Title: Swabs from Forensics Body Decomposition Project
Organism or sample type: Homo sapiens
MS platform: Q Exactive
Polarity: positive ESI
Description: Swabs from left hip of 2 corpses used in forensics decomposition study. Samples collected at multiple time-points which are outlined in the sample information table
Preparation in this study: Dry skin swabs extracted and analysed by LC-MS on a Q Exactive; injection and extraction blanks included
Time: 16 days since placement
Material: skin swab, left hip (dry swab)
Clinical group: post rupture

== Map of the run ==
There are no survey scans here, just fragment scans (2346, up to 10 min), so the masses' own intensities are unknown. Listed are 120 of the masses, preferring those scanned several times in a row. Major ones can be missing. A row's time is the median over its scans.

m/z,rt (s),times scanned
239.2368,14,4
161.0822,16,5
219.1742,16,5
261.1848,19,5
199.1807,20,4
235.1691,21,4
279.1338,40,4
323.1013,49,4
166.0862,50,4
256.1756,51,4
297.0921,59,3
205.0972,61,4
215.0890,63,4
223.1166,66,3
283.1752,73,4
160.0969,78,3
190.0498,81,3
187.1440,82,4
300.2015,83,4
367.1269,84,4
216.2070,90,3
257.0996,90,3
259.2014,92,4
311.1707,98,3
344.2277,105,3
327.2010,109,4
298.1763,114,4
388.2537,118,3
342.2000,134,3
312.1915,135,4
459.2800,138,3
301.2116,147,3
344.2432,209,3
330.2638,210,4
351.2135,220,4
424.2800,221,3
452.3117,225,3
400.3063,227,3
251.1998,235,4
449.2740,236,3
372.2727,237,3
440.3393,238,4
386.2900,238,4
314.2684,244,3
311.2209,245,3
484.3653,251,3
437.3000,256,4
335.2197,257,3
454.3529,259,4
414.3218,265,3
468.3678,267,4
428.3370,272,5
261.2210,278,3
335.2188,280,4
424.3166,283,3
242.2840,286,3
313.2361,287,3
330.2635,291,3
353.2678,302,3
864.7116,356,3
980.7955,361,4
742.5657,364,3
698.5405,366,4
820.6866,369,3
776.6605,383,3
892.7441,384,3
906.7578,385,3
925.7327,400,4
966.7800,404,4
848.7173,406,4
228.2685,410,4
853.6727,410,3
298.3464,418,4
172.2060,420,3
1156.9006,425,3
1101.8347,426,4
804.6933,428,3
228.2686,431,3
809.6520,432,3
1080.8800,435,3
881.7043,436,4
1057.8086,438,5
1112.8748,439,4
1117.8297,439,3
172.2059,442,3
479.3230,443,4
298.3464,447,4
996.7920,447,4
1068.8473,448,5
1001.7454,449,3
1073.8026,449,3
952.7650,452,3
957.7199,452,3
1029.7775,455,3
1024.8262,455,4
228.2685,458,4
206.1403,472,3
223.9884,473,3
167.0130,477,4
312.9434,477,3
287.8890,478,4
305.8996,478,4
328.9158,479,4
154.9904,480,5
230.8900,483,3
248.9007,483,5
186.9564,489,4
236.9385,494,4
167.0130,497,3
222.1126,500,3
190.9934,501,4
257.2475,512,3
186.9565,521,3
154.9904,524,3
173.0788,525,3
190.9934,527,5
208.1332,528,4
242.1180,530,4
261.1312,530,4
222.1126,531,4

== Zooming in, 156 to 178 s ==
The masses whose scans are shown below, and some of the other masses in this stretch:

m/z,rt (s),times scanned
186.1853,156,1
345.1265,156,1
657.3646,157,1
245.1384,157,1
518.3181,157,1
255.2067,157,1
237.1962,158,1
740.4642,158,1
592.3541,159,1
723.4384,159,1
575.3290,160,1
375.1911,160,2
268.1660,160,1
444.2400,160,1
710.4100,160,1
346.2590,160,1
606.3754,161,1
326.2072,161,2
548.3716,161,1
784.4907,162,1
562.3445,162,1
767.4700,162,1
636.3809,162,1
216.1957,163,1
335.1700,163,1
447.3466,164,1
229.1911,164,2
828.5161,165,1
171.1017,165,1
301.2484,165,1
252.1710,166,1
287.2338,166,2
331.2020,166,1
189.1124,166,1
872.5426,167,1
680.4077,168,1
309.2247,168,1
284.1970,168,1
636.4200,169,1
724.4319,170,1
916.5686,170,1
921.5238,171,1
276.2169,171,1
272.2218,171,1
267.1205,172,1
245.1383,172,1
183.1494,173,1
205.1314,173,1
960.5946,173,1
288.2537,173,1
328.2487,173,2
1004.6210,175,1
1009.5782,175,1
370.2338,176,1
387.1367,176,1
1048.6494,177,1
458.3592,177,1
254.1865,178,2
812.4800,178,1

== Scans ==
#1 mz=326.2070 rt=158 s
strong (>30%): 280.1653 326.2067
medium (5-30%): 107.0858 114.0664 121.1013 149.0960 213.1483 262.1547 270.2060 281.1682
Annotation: Ion C16H28N3O4+; neutral C16H27N3O4, RDBE 5; structure open.
Peak assignments:
107.0858 C8H11+
114.0664 C4H8N3O+
121.1013 C9H13+
149.0960 C10H13O+
213.1483 C12H21O3+
262.1547 C14H20N3O2+
270.2060 C15H28NO3+ (CN2O lost)
280.1653 C14H22N3O3+ (C2H6O lost)
326.2067 C16H28N3O4+ (precursor)

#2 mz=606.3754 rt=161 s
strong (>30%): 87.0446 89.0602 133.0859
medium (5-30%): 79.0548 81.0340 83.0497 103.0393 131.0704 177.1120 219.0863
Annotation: Ranked ion formulas (unconfirmed): C30H57NO9P+ 0.50. The first would be C30H56NO9P as [M+H]+. Assuming C30H57NO9P+: assigned ions: 219.0863 C9H15O6+, 177.1120 C8H17O4+, 133.0859 C6H13O3+, 131.0704 C6H11O3+, 103.0393 C4H7O3+, 89.0602 C4H9O2+, 87.0446 C4H7O2+, 83.0497 C5H7O+, 81.0340 C5H5O+, 79.0548 C6H7+. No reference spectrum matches.

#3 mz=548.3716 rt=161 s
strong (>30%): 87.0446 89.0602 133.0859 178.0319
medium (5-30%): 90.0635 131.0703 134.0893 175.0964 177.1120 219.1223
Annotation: By mass alone: 89.0602 C4H9O2+, 87.0446 C4H7O2+. Often a marker: 89.0602 (polyethylene glycol unit); isomers are possible. No formula scored well. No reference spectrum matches.

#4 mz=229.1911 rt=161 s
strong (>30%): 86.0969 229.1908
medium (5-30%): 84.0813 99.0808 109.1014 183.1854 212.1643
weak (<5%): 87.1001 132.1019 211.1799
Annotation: Ion C12H25N2O2+, likely [M+H]+ of C12H24N2O2; structure open. Confidence 0.87.
Peak assignments:
84.0813 C5H10N+
86.0969 C5H12N+
99.0808 C6H11O+
109.1014 C8H13+
132.1019 C6H14NO2+ (C6H11N lost)
183.1854 C11H23N2+ (CH2O2 lost)
211.1799 C12H23N2O+ (H2O lost)
212.1643 C12H22NO2+ (NH3 lost)
229.1908 C12H25N2O2+ (precursor)

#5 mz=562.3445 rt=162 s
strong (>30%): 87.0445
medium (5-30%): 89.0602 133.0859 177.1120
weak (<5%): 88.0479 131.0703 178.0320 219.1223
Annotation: Ion C24H52NO13+, likely [M+NH4]+ of C24H48O13; structure open. Confidence 0.99. Class: Organooxygen compounds.
Possible structures for C24H48O13 [M+NH4]+ (probability):
0.22 CC(=O)OCCOCCOCCOCCOCCOCCOCCOCCOCCOCCOCCO (in silico)
0.78 none of these
Peak assignments:
87.0445 C4H7O2+
89.0602 C4H9O2+
131.0703 C6H11O3+
133.0859 C6H13O3+
177.1120 C8H17O4+
219.1223 C10H19O5+

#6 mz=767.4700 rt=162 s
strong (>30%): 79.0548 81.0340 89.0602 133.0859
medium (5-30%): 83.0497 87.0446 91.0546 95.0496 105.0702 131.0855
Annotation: By mass alone: 131.0855 C10H11+, 105.0702 C8H9+, 95.0496 C6H7O+, 91.0546 C7H7+, 89.0602 C4H9O2+, 87.0446 C4H7O2+, 83.0497 C5H7O+, 81.0340 C5H5O+, 79.0548 C6H7+. Often a marker: 91.0546 (benzyl or tropylium), 89.0602 (polyethylene glycol unit); isomers are possible. No formula scored well. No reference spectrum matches.

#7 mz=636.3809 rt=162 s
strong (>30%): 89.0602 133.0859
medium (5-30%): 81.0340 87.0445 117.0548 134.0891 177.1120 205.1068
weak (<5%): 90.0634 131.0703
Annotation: Ion C27H58NO15+, likely [M+NH4]+ of C27H54O15; structure open. Confidence 0.97. Class: Carboxylic acids and derivatives.
Possible structures for C27H54O15 [M+NH4]+ (probability):
0.18 O=C(O)CCOCCOCCOCCOCCOCCOCCOCCOCCOCCOCCOCCOCCO
0.13 COC(=O)COCCOCCOCCOCCOCCOCCOCCOCCOCCOCCOCCOCCO
0.05 O=COCCOCCOCCOCCOCCOCCOCCOCCOCCOCCOCCOCCOCCO (in silico)
0.64 none of these
Peak assignments:
81.0340 C5H5O+
87.0445 C4H7O2+
89.0602 C4H9O2+
117.0548 C5H9O3+
131.0703 C6H11O3+
133.0859 C6H13O3+
177.1120 C8H17O4+
205.1068 C9H17O5+

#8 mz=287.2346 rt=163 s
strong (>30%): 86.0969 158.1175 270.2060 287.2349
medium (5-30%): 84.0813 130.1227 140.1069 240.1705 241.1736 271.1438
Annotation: By mass alone: 86.0969 C5H12N+, 84.0813 C5H10N+. Often a marker: 86.0969 (leucine or isoleucine immonium), 84.0813 (lysine or pipecolate immonium); isomers are possible. No formula scored well. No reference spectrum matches.

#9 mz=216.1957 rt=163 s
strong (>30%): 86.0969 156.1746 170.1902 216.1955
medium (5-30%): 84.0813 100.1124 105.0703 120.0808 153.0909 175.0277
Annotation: Composition C12H26NO2+; not identified further. Confidence 0.98. Class: Carboxylic acids and derivatives.
Peak assignments:
84.0813 C5H10N+
86.0969 C5H12N+
100.1124 C6H14N+
105.0703 C8H9+
156.1746 C10H22N+ (C2H4O2 lost)
170.1902 C11H24N+ (CH2O2 lost)
216.1955 C12H26NO2+ (precursor)

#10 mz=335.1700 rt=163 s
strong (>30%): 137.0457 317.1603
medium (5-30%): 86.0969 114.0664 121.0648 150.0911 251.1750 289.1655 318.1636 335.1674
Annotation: Mass differences fit H2O to 317.1603, CH2O2 to 289.1655. Ranked ion formulas (unconfirmed): C16H23N4O4+ 0.74. The first would be C16H22N4O4 as [M+H]+. Assuming C16H23N4O4+: assigned product ions: 317.1603 C16H21N4O3+, 289.1655 C15H21N4O2+, 251.1750 C14H23N2O2+, 150.0911 C9H12NO+, 137.0457 C5H5N4O+, 121.0648 C8H9O+, 114.0664 C4H8N3O+, 86.0969 C5H12N+. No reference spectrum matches.

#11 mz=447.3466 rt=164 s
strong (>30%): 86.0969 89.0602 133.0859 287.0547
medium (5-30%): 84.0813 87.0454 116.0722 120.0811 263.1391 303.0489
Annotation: By mass alone: 120.0811 C8H10N+, 89.0602 C4H9O2+, 86.0969 C5H12N+, 84.0813 C5H10N+. Often a marker: 120.0811 (phenylalanine immonium), 89.0602 (polyethylene glycol unit), 86.0969 (leucine or isoleucine immonium); isomers are possible. No formula scored well. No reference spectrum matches.

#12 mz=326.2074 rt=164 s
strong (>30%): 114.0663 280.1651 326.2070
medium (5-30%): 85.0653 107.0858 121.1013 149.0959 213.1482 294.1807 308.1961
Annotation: Tentative composition C16H28N3O4+. This spectrum alone may not be enough to confirm it. Confidence 0.62.
Peak assignments:
85.0653 C5H9O+
107.0858 C8H11+
114.0663 C4H8N3O+
121.1013 C9H13+
149.0959 C10H13O+
213.1482 C12H21O3+
280.1651 C14H22N3O3+ (C2H6O lost)
294.1807 C15H24N3O3+ (CH4O lost)
308.1961 C16H26N3O3+ (H2O lost)
326.2070 C16H28N3O4+ (precursor)

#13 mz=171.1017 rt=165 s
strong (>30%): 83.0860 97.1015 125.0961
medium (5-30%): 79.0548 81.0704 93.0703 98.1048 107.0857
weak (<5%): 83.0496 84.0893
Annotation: Composition C9H15O3+; not identified further. Confidence 1.00.
Peak assignments:
79.0548 C6H7+ (C3H8O3 lost)
81.0704 C6H9+ (C3H6O3 lost)
83.0496 C5H7O+ (C4H8O2 lost)
83.0860 C6H11+ (C3H4O3 lost)
93.0703 C7H9+ (C2H6O3 lost)
97.1015 C7H13+ (C2H2O3 lost)
107.0857 C8H11+ (CH2O2 + H2O lost)
125.0961 C8H13O+ (CH2O2 lost)

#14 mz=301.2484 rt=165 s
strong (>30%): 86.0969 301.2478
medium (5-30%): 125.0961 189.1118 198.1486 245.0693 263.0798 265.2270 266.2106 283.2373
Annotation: Ion C16H33N2O3+, likely [M+H]+ of C16H32N2O3; structure open. Confidence 0.94.
Possible structures for C16H32N2O3 [M+H]+ (probability):
0.15 NCCCCCNC(=O)CCCCCCCCCC(=O)O (in silico)
0.85 none of these
Peak assignments:
86.0969 C5H12N+
125.0961 C8H13O+
198.1486 C11H20NO2+
265.2270 C16H29N2O+ (2 H2O lost)
266.2106 C16H28NO2+ (H2O + NH3 lost)
283.2373 C16H31N2O2+ (H2O lost)
301.2478 C16H33N2O3+ (precursor)

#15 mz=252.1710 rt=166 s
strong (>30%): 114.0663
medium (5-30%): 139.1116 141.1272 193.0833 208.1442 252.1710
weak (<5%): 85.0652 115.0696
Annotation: Ranked ion formulas (unconfirmed): C13H22N3O2+ 0.19. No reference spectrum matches.

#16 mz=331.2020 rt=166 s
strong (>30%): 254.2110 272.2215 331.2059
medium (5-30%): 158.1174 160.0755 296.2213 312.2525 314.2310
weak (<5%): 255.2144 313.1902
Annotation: No formula scored well. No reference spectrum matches.

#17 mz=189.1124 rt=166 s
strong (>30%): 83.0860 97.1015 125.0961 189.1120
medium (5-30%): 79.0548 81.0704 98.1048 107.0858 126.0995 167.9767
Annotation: Ion C9H17O4+, likely [M+H]+ of C9H16O4; structure open. Confidence 0.95. Class: Fatty Acyls.
Possible structures for C9H16O4 [M+H]+ (probability):
0.50 Azelaic acid, O=C(O)CCCCCCCC(=O)O
0.03 3-ethylheptanedioic acid, CCC(CCCC(=O)O)CC(=O)O
0.03 3,4-dimethylheptanedioic acid, CC(CCC(=O)O)C(C)CC(=O)O
0.44 none of these
Peak assignments:
79.0548 C6H7+
81.0704 C6H9+
83.0860 C6H11+
97.1015 C7H13+ (C2H4O4 lost)
107.0858 C8H11+
125.0961 C8H13O+ (CH2O2 + H2O lost)
189.1120 C9H17O4+ (precursor)

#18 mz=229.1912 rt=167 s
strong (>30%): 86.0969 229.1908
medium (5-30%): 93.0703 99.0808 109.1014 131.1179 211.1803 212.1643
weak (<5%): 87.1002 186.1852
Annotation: Ion C12H25N2O2+, likely [M+H]+ of C12H24N2O2; structure open. Confidence 0.87.
Peak assignments:
86.0969 C5H12N+
93.0703 C7H9+
99.0808 C6H11O+
109.1014 C8H13+
131.1179 C6H15N2O+ (C6H10O lost)
186.1852 C11H24NO+ (HNCO lost)
211.1803 C12H23N2O+ (H2O lost)
212.1643 C12H22NO2+ (NH3 lost)
229.1908 C12H25N2O2+ (precursor)

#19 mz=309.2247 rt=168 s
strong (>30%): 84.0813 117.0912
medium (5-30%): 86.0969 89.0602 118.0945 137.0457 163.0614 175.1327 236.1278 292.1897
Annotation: By mass alone: 89.0602 C4H9O2+, 86.0969 C5H12N+, 84.0813 C5H10N+. Often a marker: 86.0969 (leucine or isoleucine immonium), 84.0813 (lysine or pipecolate immonium); isomers are possible. No formula scored well. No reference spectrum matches.

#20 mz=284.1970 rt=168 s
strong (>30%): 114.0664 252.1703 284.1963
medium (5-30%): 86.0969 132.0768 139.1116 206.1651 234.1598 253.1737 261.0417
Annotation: Tentative composition C14H26N3O3+. Confidence 0.50.
Peak assignments:
86.0969 C5H12N+
114.0664 C4H8N3O+
132.0768 C4H10N3O2+
139.1116 C9H15O+
206.1651 C12H20N3+ (C2H6O3 lost)
234.1598 C13H20N3O+
252.1703 C13H22N3O2+ (CH4O lost)
284.1963 C14H26N3O3+ (precursor)

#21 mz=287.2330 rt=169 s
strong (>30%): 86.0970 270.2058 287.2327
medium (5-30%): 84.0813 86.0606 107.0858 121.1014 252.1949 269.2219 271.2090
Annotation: Ion C15H31N2O3+, likely [M+H]+ of C15H30N2O3; structure open. Confidence 0.85.
Possible structures for C15H30N2O3 [M+H]+ (probability):
0.20 NCCCCCNC(=O)CCCCCCCCC(=O)O (in silico)
0.80 none of these
Peak assignments:
84.0813 C5H10N+
86.0606 C4H8NO+
86.0970 C5H12N+
107.0858 C8H11+
121.1014 C9H13+
252.1949 C15H26NO2+ (H2O + NH3 lost)
269.2219 C15H29N2O2+ (H2O lost)
270.2058 C15H28NO3+ (NH3 lost)
287.2327 C15H31N2O3+ (precursor)

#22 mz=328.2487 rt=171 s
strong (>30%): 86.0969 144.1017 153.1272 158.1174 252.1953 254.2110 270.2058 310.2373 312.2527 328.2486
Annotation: Composition C18H34NO4+; not identified further. Confidence 0.99.
Peak assignments:
86.0969 C5H12N+
144.1017 C7H14NO2+
153.1272 C10H17O+
158.1174 C8H16NO2+
252.1953 C15H26NO2+ (C3H8O2 lost)
254.2110 C15H28NO2+ (C3H6O2 lost)
270.2058 C15H28NO3+ (C3H6O lost)
310.2373 C18H32NO3+ (H2O lost)
328.2486 C18H34NO4+ (precursor)

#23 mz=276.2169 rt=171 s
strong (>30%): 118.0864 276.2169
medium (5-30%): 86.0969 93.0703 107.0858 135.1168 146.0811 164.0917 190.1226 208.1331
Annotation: Ion C14H30NO4+, likely [M]+ of C14H30NO4; structure open. Confidence 0.87.
Possible structures for C14H30NO4 [M]+ (probability):
0.22 CCCCCCCC[N+](CCO)(CCO)CC(=O)O (in silico)
0.78 none of these
Peak assignments:
86.0969 C5H12N+
93.0703 C7H9+
107.0858 C8H11+
118.0864 C5H12NO2+
135.1168 C10H15+
146.0811 C6H12NO3+
164.0917 C6H14NO4+
276.2169 C14H30NO4+ (precursor)

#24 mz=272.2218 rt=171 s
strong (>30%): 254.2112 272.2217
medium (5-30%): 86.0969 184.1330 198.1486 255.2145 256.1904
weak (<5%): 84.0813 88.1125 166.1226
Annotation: Ion C15H30NO3+, likely [M+H]+ of C15H29NO3; structure open. Confidence 0.93.
Possible structures for C15H29NO3 [M+H]+ (probability):
0.07 CCC(C)CNC(=O)CCCCCCCCC(=O)O (in silico)
0.04 CCCCCNC(=O)CCCCCCCCC(=O)O (in silico)
0.89 none of these
Peak assignments:
84.0813 C5H10N+
86.0969 C5H12N+
88.1125 C5H14N+
184.1330 C10H18NO2+ (C5H12O lost)
198.1486 C11H20NO2+ (C4H10O lost)
254.2112 C15H28NO2+ (H2O lost)
256.1904 C14H26NO3+ (CH4 lost)
272.2217 C15H30NO3+ (precursor)

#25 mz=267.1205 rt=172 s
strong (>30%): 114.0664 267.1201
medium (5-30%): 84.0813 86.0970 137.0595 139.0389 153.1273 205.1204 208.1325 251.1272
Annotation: By mass alone: 86.0970 C5H12N+, 84.0813 C5H10N+. Often a marker: 86.0970 (leucine or isoleucine immonium); isomers are possible. No formula scored well. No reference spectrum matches.

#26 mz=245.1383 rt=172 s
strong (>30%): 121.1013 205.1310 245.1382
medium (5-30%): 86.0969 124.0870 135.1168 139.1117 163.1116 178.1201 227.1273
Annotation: Mass differences fit H2O to 227.1273. By mass alone: 135.1168 C10H15+, 124.0870 C6H10N3+, 121.1013 C9H13+, 86.0969 C5H12N+. No formula scored well. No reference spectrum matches.

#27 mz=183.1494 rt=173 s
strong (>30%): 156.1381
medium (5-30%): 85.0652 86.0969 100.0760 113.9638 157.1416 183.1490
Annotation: Ion C10H19N2O+, likely [M+H]+ of C10H18N2O; structure open. Confidence 0.97.
Peak assignments:
85.0652 C5H9O+ (C5H10N2 lost)
86.0969 C5H12N+ (C5H7NO lost)
100.0760 C5H10NO+ (C5H9N lost)
156.1381 C9H18NO+ (HCN lost)
183.1490 C10H19N2O+ (precursor)

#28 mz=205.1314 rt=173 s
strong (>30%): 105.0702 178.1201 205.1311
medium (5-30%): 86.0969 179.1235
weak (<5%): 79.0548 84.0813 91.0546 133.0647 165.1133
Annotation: Comes out with scan 27, and the two masses fit one molecule, C10H18N2O, as [M+H]+ there and [M+Na]+ here. That would make the ion C10H18N2NaO+.
Peak assignments:
84.0813 C5H10N+
86.0969 C5H12N+
91.0546 C7H7+
105.0702 C8H9+
178.1201 C9H17NNaO+ (HCN lost)
205.1311 C10H18N2NaO+ (precursor)

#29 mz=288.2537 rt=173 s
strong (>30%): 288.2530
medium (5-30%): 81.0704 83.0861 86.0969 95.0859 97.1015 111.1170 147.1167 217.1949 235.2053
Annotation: Composition C16H34NO3+; not identified further. Confidence 0.99.
Peak assignments:
81.0704 C6H9+
83.0861 C6H11+
95.0859 C7H11+
97.1015 C7H13+
111.1170 C8H15+
147.1167 C11H15+
217.1949 C16H25+
235.2053 C16H27O+ (2 H2O + NH3 lost)
288.2530 C16H34NO3+ (precursor)

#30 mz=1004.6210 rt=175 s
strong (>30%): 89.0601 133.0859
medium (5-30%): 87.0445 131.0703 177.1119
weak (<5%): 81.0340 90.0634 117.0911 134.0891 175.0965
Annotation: [M+NH4]+ of C44H90O23, probably OCCOCCOCCOCCOCCOCCOCCOCCOCCOCCOCCOCCOCCOCCOCCOCCOCCOCCOCCOCCOCCOCCO. Confidence 0.74. Class: Organooxygen compounds.
Possible structures for C44H90O23 [M+NH4]+ (probability):
0.74 OCCOCCOCCOCCOCCOCCOCCOCCOCCOCCOCCOCCOCCOCCOCCOCCOCCOCCOCCOCCOCCOCCO
0.26 none of these
Peak assignments:
81.0340 C5H5O+
87.0445 C4H7O2+
89.0601 C4H9O2+ (*CCOCCO)
131.0703 C6H11O3+
133.0859 C6H13O3+ (*CCOCCOCCO)
175.0965 C8H15O4+
177.1119 C8H17O4+ (*CCOCCOCCOCCO)

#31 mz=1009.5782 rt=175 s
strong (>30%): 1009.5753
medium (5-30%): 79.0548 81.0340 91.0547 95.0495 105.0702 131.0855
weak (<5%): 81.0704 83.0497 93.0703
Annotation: Comes out with scan 30, and the two masses fit one molecule, C44H90O23, as [M+NH4]+ there and [M+Na]+ here. [M+Na]+ of C44H90O23; best candidate, uncertain: OCCOCCOCCOCCOCCOCCOCCOCCOCCOCCOCCOCCOCCOCCOCCOCCOCCOCCOCCOCCOCCOCCO. Another ion of the same compound would help confirm this. Confidence 0.66.
Peak assignments:
79.0548 C6H7+
81.0340 C5H5O+
81.0704 C6H9+
83.0497 C5H7O+
91.0547 C7H7+
93.0703 C7H9+
95.0495 C6H7O+
105.0702 C8H9+
131.0855 C10H11+
1009.5753 C44H90NaO23+ (precursor)

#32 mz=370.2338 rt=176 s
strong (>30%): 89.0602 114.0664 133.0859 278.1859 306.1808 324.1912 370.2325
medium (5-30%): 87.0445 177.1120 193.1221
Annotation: Tentative composition C18H32N3O5+. Confidence 0.69.
Peak assignments:
87.0445 C4H7O2+
114.0664 C4H8N3O+
193.1221 C12H17O2+
278.1859 C15H24N3O2+ (C3H8O3 lost)
306.1808 C16H24N3O3+
324.1912 C16H26N3O4+ (C2H6O lost)
370.2325 C18H32N3O5+ (precursor)

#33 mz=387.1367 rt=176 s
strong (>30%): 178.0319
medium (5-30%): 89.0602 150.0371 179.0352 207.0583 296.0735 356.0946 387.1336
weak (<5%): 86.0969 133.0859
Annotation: [M+H]+ of C20H22N2O4S, probably CNCCN1C(=O)C(OC(C)=O)C(c2ccc(O)cc2)Sc2ccccc21. Confidence 0.74. Class: Benzothiazepines.
Possible structures for C20H22N2O4S [M+H]+ (probability):
0.74 CNCCN1C(=O)C(OC(C)=O)C(c2ccc(O)cc2)Sc2ccccc21
0.26 none of these
Peak assignments:
150.0371 C8H8NS+
178.0319 C9H8NOS+
207.0583 C10H11N2OS+
296.0735 C17H14NO2S+ (C3H9NO2 lost)
356.0946 C19H18NO4S+ (CH5N lost)
387.1336 C20H23N2O4S+ (precursor)

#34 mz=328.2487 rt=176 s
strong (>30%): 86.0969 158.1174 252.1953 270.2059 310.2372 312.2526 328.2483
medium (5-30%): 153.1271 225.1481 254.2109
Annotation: Composition C18H34NO4+; not identified further. Confidence 0.99.
Peak assignments:
86.0969 C5H12N+
153.1271 C10H17O+
158.1174 C8H16NO2+
225.1481 C13H21O3+
252.1953 C15H26NO2+ (C3H8O2 lost)
254.2109 C15H28NO2+ (C3H6O2 lost)
270.2059 C15H28NO3+ (C3H6O lost)
310.2372 C18H32NO3+ (H2O lost)
328.2483 C18H34NO4+ (precursor)

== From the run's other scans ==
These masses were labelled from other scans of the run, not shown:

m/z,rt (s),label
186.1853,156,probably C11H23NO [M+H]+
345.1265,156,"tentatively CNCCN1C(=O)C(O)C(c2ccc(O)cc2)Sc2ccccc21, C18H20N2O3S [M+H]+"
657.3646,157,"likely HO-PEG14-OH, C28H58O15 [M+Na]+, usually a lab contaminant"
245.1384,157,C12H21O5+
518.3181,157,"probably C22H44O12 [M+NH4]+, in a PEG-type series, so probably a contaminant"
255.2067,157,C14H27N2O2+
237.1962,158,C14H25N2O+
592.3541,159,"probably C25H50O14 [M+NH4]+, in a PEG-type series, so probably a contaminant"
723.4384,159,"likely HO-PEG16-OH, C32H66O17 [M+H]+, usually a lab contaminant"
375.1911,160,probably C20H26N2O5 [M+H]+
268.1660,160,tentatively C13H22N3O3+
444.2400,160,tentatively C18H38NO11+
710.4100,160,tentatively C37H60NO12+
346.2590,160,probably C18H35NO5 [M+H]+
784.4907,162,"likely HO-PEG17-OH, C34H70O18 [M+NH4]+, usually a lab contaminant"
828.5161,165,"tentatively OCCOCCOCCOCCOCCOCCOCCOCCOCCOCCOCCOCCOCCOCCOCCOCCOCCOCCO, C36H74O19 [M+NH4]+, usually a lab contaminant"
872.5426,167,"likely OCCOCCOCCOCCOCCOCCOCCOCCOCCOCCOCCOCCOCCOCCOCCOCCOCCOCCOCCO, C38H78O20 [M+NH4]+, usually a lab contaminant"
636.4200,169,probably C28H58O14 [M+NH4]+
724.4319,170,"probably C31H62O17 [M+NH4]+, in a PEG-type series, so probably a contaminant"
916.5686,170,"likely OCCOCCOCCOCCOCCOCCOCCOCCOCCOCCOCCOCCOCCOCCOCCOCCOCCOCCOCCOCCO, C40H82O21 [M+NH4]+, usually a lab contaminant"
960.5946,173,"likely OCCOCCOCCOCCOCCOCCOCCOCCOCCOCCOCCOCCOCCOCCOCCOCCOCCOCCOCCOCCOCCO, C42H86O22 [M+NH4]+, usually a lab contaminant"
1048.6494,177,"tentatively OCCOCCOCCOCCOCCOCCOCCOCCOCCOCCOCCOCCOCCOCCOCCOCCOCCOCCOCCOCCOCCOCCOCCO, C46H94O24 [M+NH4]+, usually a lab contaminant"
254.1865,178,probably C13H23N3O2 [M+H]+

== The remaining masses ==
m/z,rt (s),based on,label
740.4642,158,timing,"probably [M+NH4]+ of the molecule that gives 723.4384 (likely HO-PEG16-OH), usually a lab contaminant"
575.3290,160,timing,"probably [M+H]+ of the molecule that gives 592.3541 (C25H50O14), in a PEG-type series, so probably a contaminant"
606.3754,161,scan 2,not assigned
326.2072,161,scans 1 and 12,C16H28N3O4+
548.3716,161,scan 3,not assigned
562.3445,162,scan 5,"probably C24H48O13 [M+NH4]+, in a PEG-type series, so probably a contaminant"
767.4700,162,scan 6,not assigned
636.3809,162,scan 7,"probably C27H54O15 [M+NH4]+, in a PEG-type series, so probably a contaminant"
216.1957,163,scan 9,C12H26NO2+
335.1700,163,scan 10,not assigned
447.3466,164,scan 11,not assigned
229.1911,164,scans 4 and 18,probably C12H24N2O2 [M+H]+
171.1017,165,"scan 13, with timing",probably [M+H-H2O]+ of the molecule that gives 189.1124 (C9H16O4)
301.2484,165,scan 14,probably C16H32N2O3 [M+H]+
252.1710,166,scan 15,not assigned
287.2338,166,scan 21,probably C15H30N2O3 [M+H]+
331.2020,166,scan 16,not assigned
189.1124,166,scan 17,probably C9H16O4 [M+H]+
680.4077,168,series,"likely an ethoxylated polymer, one of a series 44.026 Da apart in neutral mass"
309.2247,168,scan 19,not assigned
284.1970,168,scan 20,tentatively C14H26N3O3+
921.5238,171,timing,"probably [M+Na]+ of the molecule that gives 916.5686 (C40H82O21), usually a lab contaminant"
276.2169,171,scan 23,probably C14H30NO4 [M]+
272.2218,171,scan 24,probably C15H29NO3 [M+H]+
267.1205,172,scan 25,not assigned
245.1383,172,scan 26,not assigned
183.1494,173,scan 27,probably C10H18N2O [M+H]+
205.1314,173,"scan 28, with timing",probably [M+Na]+ of the molecule that gives 183.1494 (C10H18N2O)
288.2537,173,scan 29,C16H34NO3+
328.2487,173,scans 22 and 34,C18H34NO4+
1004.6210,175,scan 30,"likely OCCOCCOCCOCCOCCOCCOCCOCCOCCOCCOCCOCCOCCOCCOCCOCCOCCOCCOCCOCCOCCOCCO, C44H90O23 [M+NH4]+, usually a lab contaminant"
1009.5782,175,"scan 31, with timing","probably [M+Na]+ of the molecule that gives 1004.6210 (C44H90O23), usually a lab contaminant"
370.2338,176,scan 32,tentatively C18H32N3O5+
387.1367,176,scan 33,"likely CNCCN1C(=O)C(OC(C)=O)C(c2ccc(O)cc2)Sc2ccccc21, C20H22N2O4S [M+H]+"
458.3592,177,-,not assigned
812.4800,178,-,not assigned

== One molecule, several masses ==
- At 159 s, 2 masses probably come from one molecule, C25H50O14, in a PEG-type series, so probably a contaminant: 592.3541 [M+NH4]+ and 575.3290 [M+H]+.
- At 159 s, 2 masses probably come from one molecule, likely HO-PEG16-OH (C32H66O17), usually a lab contaminant: 723.4384 [M+H]+ and 740.4642 [M+NH4]+.
- At 166 s, 2 masses probably come from one molecule, C9H16O4: 189.1124 [M+H]+ and 171.1017 [M+H-H2O]+.
- At 170 s, 2 masses probably come from one molecule, likely OCCOCCOCCOCCOCCOCCOCCOCCOCCOCCOCCOCCOCCOCCOCCOCCOCCOCCOCCOCCO (C40H82O21), usually a lab contaminant: 916.5686 [M+NH4]+ and 921.5238 [M+Na]+.
- At 173 s, 2 masses probably come from one molecule, C10H18N2O: 183.1494 [M+H]+ and 205.1314 [M+Na]+.
- At 175 s, 2 masses probably come from one molecule, likely OCCOCCOCCOCCOCCOCCOCCOCCOCCOCCOCCOCCOCCOCCOCCOCCOCCOCCOCCOCCOCCOCCO (C44H90O23), usually a lab contaminant: 1004.6210 [M+NH4]+ and 1009.5782 [M+Na]+.